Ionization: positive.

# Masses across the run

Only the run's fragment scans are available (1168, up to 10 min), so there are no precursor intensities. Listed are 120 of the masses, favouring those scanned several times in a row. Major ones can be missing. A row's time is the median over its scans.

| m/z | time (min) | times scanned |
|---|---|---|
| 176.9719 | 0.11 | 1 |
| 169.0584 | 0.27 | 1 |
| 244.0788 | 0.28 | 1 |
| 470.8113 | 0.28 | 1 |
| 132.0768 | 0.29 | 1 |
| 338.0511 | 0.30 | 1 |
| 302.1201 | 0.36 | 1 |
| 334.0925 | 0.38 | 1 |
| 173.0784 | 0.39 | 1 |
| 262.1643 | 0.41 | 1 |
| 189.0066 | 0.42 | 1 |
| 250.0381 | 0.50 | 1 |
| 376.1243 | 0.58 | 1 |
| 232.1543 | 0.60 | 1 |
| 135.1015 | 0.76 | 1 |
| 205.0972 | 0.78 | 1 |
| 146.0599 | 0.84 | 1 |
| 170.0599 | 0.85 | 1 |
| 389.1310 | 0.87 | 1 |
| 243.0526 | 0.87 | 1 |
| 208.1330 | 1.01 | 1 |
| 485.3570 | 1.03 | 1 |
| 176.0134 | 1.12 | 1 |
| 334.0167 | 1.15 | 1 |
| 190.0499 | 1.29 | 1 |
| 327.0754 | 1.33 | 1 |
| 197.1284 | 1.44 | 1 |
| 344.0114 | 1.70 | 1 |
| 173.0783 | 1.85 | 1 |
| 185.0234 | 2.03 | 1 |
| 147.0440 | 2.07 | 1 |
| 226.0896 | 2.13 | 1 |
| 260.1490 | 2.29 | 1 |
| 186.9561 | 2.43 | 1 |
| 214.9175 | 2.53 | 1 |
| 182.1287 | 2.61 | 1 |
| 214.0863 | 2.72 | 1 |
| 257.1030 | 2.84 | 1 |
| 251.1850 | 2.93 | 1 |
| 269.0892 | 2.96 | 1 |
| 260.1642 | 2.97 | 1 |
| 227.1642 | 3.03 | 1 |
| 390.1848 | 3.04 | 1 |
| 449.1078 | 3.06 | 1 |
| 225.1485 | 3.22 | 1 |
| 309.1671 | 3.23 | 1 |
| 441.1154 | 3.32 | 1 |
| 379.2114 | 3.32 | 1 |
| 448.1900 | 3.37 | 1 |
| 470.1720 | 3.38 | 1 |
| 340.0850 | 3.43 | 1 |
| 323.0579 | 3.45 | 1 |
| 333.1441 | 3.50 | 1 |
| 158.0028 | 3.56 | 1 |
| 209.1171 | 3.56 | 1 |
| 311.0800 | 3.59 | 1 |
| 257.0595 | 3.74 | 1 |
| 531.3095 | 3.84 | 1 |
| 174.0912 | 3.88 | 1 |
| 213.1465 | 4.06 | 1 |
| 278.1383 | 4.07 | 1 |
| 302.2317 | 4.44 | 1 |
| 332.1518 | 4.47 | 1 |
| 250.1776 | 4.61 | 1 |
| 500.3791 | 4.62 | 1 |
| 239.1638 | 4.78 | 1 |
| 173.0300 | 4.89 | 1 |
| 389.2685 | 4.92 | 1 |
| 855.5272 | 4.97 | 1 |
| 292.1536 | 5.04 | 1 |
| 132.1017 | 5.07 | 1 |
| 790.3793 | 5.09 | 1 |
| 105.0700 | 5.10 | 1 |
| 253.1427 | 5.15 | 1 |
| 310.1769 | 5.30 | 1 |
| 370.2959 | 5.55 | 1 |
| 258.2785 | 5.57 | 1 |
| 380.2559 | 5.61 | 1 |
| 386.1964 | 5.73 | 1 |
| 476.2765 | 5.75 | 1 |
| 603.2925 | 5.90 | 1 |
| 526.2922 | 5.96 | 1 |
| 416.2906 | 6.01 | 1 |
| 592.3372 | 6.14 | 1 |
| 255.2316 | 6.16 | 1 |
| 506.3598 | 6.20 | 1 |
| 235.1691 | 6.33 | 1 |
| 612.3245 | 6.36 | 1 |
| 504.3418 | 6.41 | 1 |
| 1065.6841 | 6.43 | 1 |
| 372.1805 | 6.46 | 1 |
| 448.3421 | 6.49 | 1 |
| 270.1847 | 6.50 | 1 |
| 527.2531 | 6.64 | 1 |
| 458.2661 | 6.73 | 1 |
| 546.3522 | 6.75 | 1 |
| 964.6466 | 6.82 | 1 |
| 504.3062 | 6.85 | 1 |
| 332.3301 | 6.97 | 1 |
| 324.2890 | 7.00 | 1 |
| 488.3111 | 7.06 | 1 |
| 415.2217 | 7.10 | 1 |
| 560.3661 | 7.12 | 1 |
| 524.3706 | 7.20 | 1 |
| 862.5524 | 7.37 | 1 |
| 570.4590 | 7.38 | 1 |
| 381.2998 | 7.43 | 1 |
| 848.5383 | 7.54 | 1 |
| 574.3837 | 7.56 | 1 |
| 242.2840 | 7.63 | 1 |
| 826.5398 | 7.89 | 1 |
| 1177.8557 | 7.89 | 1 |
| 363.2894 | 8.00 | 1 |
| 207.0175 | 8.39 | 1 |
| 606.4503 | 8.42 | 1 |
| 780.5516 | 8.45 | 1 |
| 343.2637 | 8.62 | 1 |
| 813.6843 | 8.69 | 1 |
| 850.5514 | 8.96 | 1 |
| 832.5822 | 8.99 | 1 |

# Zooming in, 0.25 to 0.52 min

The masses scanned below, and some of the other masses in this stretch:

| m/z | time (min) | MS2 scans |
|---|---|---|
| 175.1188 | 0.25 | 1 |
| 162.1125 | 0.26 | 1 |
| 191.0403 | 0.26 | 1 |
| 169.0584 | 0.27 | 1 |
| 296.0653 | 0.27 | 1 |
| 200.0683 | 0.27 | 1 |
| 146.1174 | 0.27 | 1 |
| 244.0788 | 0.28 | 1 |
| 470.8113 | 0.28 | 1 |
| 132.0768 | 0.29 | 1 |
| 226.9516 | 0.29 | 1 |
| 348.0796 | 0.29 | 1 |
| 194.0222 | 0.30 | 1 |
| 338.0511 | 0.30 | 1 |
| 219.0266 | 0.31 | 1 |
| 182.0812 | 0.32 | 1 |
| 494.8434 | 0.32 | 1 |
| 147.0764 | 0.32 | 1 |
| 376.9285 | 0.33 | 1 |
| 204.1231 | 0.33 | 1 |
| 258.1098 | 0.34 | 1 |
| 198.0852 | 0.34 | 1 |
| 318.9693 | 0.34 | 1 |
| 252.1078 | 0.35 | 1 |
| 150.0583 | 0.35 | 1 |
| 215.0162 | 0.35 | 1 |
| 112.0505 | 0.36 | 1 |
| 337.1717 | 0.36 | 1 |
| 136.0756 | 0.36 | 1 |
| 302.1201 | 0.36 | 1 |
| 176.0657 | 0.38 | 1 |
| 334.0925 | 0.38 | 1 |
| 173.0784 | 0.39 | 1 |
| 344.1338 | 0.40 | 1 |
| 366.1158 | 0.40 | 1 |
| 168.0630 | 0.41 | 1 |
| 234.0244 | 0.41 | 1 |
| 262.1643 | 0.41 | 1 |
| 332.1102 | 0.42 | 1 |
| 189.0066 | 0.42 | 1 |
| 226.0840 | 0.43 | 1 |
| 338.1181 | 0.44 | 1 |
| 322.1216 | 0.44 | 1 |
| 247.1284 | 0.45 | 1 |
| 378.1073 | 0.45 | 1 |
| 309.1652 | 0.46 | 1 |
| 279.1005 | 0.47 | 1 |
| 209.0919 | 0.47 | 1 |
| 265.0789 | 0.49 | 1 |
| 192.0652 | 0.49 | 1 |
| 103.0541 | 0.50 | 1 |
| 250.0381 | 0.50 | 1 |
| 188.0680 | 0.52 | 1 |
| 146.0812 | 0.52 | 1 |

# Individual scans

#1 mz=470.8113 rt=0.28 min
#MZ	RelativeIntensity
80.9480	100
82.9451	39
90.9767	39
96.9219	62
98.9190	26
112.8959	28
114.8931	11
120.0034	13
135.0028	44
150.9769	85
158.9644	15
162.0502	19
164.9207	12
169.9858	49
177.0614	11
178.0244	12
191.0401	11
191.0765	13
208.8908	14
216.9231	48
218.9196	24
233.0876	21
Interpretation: Likely inorganic or metal-containing ion. (p = 0.80)

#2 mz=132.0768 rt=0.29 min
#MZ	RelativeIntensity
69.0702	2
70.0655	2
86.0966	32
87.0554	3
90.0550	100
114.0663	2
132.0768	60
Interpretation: [M+H]+ of C4H9N3O2, probably Creatine, CN(CC(=O)O)C(=N)N. (p = 0.89).
Possible structures for C4H9N3O2 [M+H]+ (probability): Creatine, CN(CC(=O)O)C(=N)N, p=0.89; none of these, p=0.11
Assigned peaks: 90.0550 = C3H8NO2+ (loss of CH2N2); 132.0768 = C4H10N3O2+ precursor

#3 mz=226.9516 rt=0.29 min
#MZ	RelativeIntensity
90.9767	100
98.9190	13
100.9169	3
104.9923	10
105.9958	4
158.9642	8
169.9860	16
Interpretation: Likely salt cluster ion. (p = 0.80)

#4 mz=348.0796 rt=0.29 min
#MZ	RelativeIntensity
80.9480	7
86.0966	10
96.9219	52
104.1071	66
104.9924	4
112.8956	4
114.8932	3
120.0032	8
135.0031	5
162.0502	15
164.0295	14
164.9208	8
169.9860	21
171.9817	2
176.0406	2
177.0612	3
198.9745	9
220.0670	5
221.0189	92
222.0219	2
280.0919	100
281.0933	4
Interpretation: By mass alone: 104.1071 C5H14NO+, 86.0966 C5H12N+. Possible markers: 104.1071 (choline). No confident formula. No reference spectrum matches.

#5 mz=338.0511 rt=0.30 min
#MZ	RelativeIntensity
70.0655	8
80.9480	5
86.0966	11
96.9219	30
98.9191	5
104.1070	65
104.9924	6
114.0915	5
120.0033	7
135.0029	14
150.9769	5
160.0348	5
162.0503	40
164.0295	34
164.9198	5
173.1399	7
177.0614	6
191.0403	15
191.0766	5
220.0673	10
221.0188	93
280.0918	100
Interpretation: By mass alone: 104.1070 C5H14NO+, 86.0966 C5H12N+, 70.0655 C4H8N+. Possible markers: 104.1070 (choline). No confident formula. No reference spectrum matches.

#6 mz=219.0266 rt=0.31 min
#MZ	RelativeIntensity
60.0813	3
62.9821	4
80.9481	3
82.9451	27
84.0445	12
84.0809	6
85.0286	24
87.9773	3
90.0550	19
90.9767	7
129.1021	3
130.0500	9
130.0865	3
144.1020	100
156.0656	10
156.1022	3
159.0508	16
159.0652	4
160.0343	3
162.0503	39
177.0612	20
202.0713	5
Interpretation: By mass alone: 130.0500 C5H8NO3+, 90.0550 C3H8NO2+, 85.0286 C4H5O2+, 84.0445 C4H6NO+. Possible markers: 85.0286 (the acylcarnitine marker). No confident formula. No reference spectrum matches.

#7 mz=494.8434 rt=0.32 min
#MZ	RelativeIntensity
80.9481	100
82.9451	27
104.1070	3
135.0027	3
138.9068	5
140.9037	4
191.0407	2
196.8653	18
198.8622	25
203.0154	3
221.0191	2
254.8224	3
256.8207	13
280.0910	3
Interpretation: Likely inorganic or metal-containing ion. (p = 0.80)

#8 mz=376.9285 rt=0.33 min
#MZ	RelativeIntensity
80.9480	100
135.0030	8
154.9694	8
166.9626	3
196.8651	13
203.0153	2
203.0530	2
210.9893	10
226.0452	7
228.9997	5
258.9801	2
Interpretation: Likely inorganic or metal-containing ion. (p = 0.80)

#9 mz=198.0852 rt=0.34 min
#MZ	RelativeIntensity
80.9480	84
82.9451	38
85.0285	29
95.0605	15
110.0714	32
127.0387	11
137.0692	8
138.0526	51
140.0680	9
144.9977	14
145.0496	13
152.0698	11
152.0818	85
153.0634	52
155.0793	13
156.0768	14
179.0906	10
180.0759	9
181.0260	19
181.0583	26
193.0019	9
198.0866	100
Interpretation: Precursor loses NH3 to 181.0583, H2O to 180.0759, HNCO to 155.0793, CH3NO to 153.0634. By mass alone: 156.0768 C6H10N3O2+, 127.0387 C6H7O3+, 85.0285 C4H5O2+. No confident formula. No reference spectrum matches.

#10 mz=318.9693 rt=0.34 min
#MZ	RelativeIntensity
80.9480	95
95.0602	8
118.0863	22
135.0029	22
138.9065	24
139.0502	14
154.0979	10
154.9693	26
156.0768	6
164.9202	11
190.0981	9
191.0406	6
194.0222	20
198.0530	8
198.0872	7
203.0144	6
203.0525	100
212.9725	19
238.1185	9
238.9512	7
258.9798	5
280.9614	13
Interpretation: Precursor loses C6H12O6 to 138.9065. By mass alone: 118.0863 C5H12NO2+, 95.0602 C5H7N2+. No confident formula. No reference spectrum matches.

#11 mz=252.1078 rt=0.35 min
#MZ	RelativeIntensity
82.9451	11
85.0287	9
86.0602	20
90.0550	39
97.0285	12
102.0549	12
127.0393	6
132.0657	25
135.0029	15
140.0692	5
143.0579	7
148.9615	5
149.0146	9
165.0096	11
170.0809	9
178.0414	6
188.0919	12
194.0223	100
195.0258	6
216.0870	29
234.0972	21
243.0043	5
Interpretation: C9H18NO7+; most likely C9H17NO7 as [M+H]+. No structure assigned. (p = 0.98).
Possible structures for C9H17NO7 [M+H]+ (probability): CC(NC(C=O)C(O)C(O)C(O)CO)C(=O)O, p=0.33; N-(1-deoxy-fructopyranos-1-yl)-alanine betaine, CC(NCC1(O)OCC(O)C(O)C1O)C(=O)O, p=0.14; N-(1-Deoxy-1-fructosyl)alanine, CC(NCC1(O)OC(CO)C(O)C1O)C(=O)O, p=0.11; none of these, p=0.42
Assigned peaks: 85.0287 = C4H5O2+; 86.0602 = C4H8NO+; 90.0550 = C3H8NO2+; 97.0285 = C5H5O2+; 102.0549 = C4H8NO2+; 127.0393 = C6H7O3+; 132.0657 = C5H10NO3+; 170.0809 = C8H12NO3+; 188.0919 = C8H14NO4+ (loss of CH2O2 + H2O); 216.0870 = C9H14NO5+ (loss of 2 H2O); 234.0972 = C9H16NO6+ (loss of H2O)

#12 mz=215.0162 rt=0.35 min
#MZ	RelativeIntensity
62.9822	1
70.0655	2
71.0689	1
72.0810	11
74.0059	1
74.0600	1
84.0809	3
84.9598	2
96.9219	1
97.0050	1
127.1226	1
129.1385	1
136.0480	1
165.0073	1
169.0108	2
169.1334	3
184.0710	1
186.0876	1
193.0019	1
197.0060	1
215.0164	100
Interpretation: Precursor loses CH2O2 to 169.0108. No confident formula. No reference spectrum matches.

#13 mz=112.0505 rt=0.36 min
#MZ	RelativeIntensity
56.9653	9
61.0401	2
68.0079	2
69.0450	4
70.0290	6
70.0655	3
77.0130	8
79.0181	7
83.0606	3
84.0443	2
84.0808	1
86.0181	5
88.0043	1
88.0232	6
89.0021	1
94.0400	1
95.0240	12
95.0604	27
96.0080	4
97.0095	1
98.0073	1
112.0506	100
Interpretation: C4H6N3O+; most likely C4H5N3O as [M+H]+. No structure assigned.

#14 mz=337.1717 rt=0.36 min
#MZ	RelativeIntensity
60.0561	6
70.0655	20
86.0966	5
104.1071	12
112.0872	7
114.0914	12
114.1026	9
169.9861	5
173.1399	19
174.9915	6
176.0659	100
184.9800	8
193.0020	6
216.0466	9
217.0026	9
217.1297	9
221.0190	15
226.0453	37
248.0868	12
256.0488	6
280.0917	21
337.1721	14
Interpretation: Best ion formula, uncertain: C12H25N4O7+. This scan alone may not settle the call. (p = 0.72).
Assigned peaks: 70.0655 = C4H8N+; 86.0966 = C5H12N+; 104.1071 = C5H14NO+; 112.0872 = C5H10N3+; 114.0914 = C6H12NO+; 114.1026 = C5H12N3+; 173.1399 = C7H17N4O+; 176.0659 = C5H10N3O4+; 217.1297 = C8H17N4O3+; 248.0868 = C8H14N3O6+ (loss of C4H11NO); 337.1721 = C12H25N4O7+ precursor

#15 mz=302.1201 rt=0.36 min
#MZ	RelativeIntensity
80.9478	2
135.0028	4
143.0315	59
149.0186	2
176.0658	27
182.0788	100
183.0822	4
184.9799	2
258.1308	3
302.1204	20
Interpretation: [M+Na]+ of C11H21NO7, probably CC(C)C(NC(C=O)C(O)C(O)C(O)CO)C(=O)O. This scan alone may not settle the call. (p = 0.75).
Possible structures for C11H21NO7 [M+Na]+ (probability): CC(C)C(NC(C=O)C(O)C(O)C(O)CO)C(=O)O, p=0.75; none of these, p=0.25
Assigned peaks: 143.0315 = C4H8NaO4+; 182.0788 = C7H13NNaO3+; 302.1204 = C11H21NNaO7+ precursor

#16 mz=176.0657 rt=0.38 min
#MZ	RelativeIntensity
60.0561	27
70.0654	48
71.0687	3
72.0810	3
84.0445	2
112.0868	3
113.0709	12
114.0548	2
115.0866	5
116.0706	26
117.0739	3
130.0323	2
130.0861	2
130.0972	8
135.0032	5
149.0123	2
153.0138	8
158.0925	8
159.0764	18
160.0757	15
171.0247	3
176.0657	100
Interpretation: By mass alone: 113.0709 C5H9N2O+. No confident formula. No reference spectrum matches.

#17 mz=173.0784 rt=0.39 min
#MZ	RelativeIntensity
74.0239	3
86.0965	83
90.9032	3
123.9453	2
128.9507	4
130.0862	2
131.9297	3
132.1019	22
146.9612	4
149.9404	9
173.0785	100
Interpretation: Likely inorganic or metal-containing ion. This scan alone may not settle the call. (p = 0.78)

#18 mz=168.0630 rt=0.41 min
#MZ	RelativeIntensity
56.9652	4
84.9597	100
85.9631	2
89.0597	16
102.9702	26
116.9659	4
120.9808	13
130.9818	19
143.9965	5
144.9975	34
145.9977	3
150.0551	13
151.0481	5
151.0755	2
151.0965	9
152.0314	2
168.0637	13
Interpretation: Ion formula C6H11NNaO3+; adduct and structure open. Another ion of the same compound would help confirm this. Some main peaks are unassigned, so the spectrum may be mixed.

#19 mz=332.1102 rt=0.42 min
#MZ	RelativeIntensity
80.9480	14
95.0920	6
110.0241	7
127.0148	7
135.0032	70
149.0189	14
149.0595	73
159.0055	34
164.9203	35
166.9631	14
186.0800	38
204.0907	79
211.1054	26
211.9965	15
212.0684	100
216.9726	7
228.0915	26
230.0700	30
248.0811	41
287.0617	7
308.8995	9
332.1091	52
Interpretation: By mass alone: 110.0241 C5H4NO2+. Candidate ion formulas, none certain: C12H23KNO7+, score 0.08. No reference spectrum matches.

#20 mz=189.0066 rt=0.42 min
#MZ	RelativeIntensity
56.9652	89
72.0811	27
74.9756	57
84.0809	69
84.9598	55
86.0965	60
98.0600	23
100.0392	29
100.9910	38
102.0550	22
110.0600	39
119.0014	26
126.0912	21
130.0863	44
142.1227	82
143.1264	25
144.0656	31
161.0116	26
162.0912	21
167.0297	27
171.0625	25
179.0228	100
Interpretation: Reads as calcium adduct ion (CaC5H9O5+). (p = 0.54)

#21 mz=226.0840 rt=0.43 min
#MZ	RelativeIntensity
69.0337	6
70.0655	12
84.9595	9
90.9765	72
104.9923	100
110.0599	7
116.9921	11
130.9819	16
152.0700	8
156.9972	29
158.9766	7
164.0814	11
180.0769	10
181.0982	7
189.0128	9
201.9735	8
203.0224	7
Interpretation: Best ion formula, uncertain: C9H17KNO3+. Another ion of the same compound would help confirm this. Some main peaks are unassigned, so the spectrum may be mixed.

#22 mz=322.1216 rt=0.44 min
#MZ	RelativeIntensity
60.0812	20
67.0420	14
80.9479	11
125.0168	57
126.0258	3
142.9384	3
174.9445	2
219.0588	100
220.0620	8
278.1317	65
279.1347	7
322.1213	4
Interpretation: Precursor loses CO2 to 278.1317. Candidate ion formulas, none certain: C15H20N3O3S+, score 0.85. The first would be C15H19N3O3S as [M+H]+. Under C15H20N3O3S+: fragment formulas: 278.1317 C14H20N3OS+, 219.0588 C11H11N2OS+, 125.0168 C5H5N2S+, 60.0812 C3H10N+. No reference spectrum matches.

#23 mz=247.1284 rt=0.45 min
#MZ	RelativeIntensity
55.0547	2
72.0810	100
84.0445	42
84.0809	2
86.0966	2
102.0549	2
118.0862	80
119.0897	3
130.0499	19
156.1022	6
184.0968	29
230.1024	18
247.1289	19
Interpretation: [M+H]+ of C10H18N2O5, probably gamma-glutamylvaline, CC(C)C(NC(=O)CCC(N)C(=O)O)C(=O)O. (p = 0.71).
Possible structures for C10H18N2O5 [M+H]+ (probability): gamma-glutamylvaline, CC(C)C(NC(=O)CCC(N)C(=O)O)C(=O)O, p=0.71; 2-amino-5-[[(1S)-1-carboxybutyl]amino]-5-oxopentanoic acid, CCCC(NC(=O)CCC(N)C(=O)O)C(=O)O, p=0.04; none of these, p=0.25
Assigned peaks: 72.0810 = C4H10N+ valine immonium; 84.0445 = C4H6NO+; 118.0862 = C5H12NO2+ (piece *NC(C(=O)O)C(C)C); 130.0499 = C5H8NO3+ (piece *C(=O)CCC(N)C(=O)O); 156.1022 = C8H14NO2+ (loss of C2H5NO3); 184.0968 = C9H14NO3+ (loss of CH5NO2); 230.1024 = C10H16NO5+ (loss of NH3); 247.1289 = C10H19N2O5+ precursor

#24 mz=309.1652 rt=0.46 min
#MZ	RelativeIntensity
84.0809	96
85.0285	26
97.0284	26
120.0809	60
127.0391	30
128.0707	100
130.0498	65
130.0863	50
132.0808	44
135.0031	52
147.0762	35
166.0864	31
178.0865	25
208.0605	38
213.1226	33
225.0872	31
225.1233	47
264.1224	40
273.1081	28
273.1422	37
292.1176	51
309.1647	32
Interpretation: C12H25N2O7+; most likely C12H24N2O7 as [M+H]+. No structure assigned. This scan alone may not settle the call. (p = 0.89).
Possible structures for C12H24N2O7 [M+H]+ (probability): fructosyl-lysine, NC(CCCCNCC(=O)C(O)C(O)C(O)CO)C(=O)O, p=0.28; NCCCCC(NCC1(O)OC(CO)C(O)C1O)C(=O)O, p=0.04; NCCCCC(NCC(=O)C(O)C(O)C(O)CO)C(=O)O, p=0.04; none of these, p=0.64
Assigned peaks: 84.0809 = C5H10N+; 85.0285 = C4H5O2+; 97.0284 = C5H5O2+; 120.0809 = C8H10N+; 127.0391 = C6H7O3+; 128.0707 = C6H10NO2+; 130.0498 = C5H8NO3+; 130.0863 = C6H12NO2+; 132.0808 = C9H10N+; 135.0031 = C2H3N2O5+; 147.0762 = C5H11N2O3+; 166.0864 = C9H12NO2+; 178.0865 = C10H12NO2+; 213.1226 = C10H17N2O3+; 225.0872 = C10H13N2O4+; 225.1233 = C11H17N2O3+; 309.1647 = C12H25N2O7+ precursor

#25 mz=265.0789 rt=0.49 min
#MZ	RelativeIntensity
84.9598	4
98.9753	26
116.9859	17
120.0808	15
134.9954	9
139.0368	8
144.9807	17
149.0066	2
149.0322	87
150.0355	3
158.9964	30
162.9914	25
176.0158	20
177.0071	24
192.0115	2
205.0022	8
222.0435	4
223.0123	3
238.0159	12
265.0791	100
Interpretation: [M+Na]+ of C10H14N2O5, probably Thymidine, Cc1cn(C2CC(O)C(CO)O2)c(=O)[nH]c1=O.

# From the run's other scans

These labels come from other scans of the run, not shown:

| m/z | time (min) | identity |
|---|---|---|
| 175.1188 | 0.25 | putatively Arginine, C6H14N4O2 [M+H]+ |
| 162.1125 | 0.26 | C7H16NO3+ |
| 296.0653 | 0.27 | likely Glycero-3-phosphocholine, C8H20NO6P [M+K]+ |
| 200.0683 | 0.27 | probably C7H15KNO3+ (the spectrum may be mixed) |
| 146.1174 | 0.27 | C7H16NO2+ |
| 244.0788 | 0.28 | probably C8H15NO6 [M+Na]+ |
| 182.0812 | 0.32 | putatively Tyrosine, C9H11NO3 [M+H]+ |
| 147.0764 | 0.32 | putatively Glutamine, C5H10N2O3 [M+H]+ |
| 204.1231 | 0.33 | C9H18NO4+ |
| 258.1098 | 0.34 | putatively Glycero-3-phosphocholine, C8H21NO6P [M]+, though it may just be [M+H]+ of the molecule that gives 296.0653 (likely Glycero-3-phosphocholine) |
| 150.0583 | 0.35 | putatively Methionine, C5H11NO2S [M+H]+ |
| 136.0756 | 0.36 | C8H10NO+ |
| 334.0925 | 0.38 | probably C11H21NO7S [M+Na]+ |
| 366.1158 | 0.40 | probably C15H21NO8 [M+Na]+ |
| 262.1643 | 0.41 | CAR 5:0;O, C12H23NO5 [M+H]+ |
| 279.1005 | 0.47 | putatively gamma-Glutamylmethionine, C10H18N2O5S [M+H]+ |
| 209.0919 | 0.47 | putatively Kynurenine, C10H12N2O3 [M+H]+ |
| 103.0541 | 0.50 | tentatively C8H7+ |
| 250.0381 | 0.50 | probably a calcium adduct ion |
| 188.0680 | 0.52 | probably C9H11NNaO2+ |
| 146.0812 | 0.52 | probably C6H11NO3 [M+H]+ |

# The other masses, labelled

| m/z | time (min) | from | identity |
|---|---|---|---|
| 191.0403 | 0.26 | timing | probably [M+2Na-H]+ of the molecule that gives 147.0764 (putatively Glutamine) |
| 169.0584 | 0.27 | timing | probably [M+Na]+ of the molecule that gives 147.0764 (putatively Glutamine) |
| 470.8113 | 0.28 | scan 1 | probably an inorganic or metal-containing ion |
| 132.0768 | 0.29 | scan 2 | likely Creatine, C4H9N3O2 [M+H]+ |
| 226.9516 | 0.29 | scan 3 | probably a salt cluster ion |
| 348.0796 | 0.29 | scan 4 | unknown |
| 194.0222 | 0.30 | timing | probably [M+2Na-H]+ of the molecule that gives 150.0583 (putatively Methionine) |
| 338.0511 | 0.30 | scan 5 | unknown |
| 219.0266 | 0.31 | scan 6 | unknown |
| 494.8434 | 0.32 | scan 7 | probably an inorganic or metal-containing ion |
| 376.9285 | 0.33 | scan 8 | probably an inorganic or metal-containing ion |
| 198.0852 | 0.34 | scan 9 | unknown |
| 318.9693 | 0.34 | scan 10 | unknown |
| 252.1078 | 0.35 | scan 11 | probably C9H17NO7 [M+H]+ |
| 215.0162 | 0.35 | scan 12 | unknown |
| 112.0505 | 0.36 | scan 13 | probably C4H5N3O [M+H]+ |
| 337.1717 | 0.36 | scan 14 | tentatively C12H25N4O7+ |
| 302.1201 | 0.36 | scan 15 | likely CC(C)C(NC(C=O)C(O)C(O)C(O)CO)C(=O)O, C11H21NO7 [M+Na]+ |
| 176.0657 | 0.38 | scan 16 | unknown |
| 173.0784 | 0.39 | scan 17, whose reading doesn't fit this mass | unknown |
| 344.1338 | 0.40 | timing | probably [M+H]+ of the molecule that gives 366.1158 (C15H21NO8) |
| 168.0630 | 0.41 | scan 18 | probably C6H11NNaO3+ (the spectrum may be mixed) |
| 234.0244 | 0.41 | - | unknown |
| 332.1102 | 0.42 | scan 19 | unknown |
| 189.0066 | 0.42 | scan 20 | probably a calcium adduct ion |
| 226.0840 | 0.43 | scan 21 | tentatively C9H17KNO3+ (the spectrum may be mixed) |
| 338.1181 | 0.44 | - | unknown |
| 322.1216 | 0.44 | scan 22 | unknown |
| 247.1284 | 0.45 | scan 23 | likely gamma-glutamylvaline, C10H18N2O5 [M+H]+ |
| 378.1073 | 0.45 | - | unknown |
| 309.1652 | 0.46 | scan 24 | probably C12H24N2O7 [M+H]+ |
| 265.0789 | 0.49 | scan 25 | likely Thymidine, C10H14N2O5 [M+Na]+ |
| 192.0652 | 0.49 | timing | probably [M+H-NH3]+ of the molecule that gives 209.0919 (putatively Kynurenine) |

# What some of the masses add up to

- At 0.32 min, 3 masses probably come from one molecule, putatively Glutamine (C5H10N2O3): 147.0764 [M+H]+, 169.0584 [M+Na]+ and 191.0403 [M+2Na-H]+.
- At 0.35 min, 2 masses probably come from one molecule, putatively Methionine (C5H11NO2S): 150.0583 [M+H]+ and 194.0222 [M+2Na-H]+.
- At 0.40 min, 2 masses probably come from one molecule, C15H21NO8: 366.1158 [M+Na]+ and 344.1338 [M+H]+.
- At 0.47 min, 2 masses probably come from one molecule, putatively Kynurenine (C10H12N2O3): 209.0919 [M+H]+ and 192.0652 [M+H-NH3]+.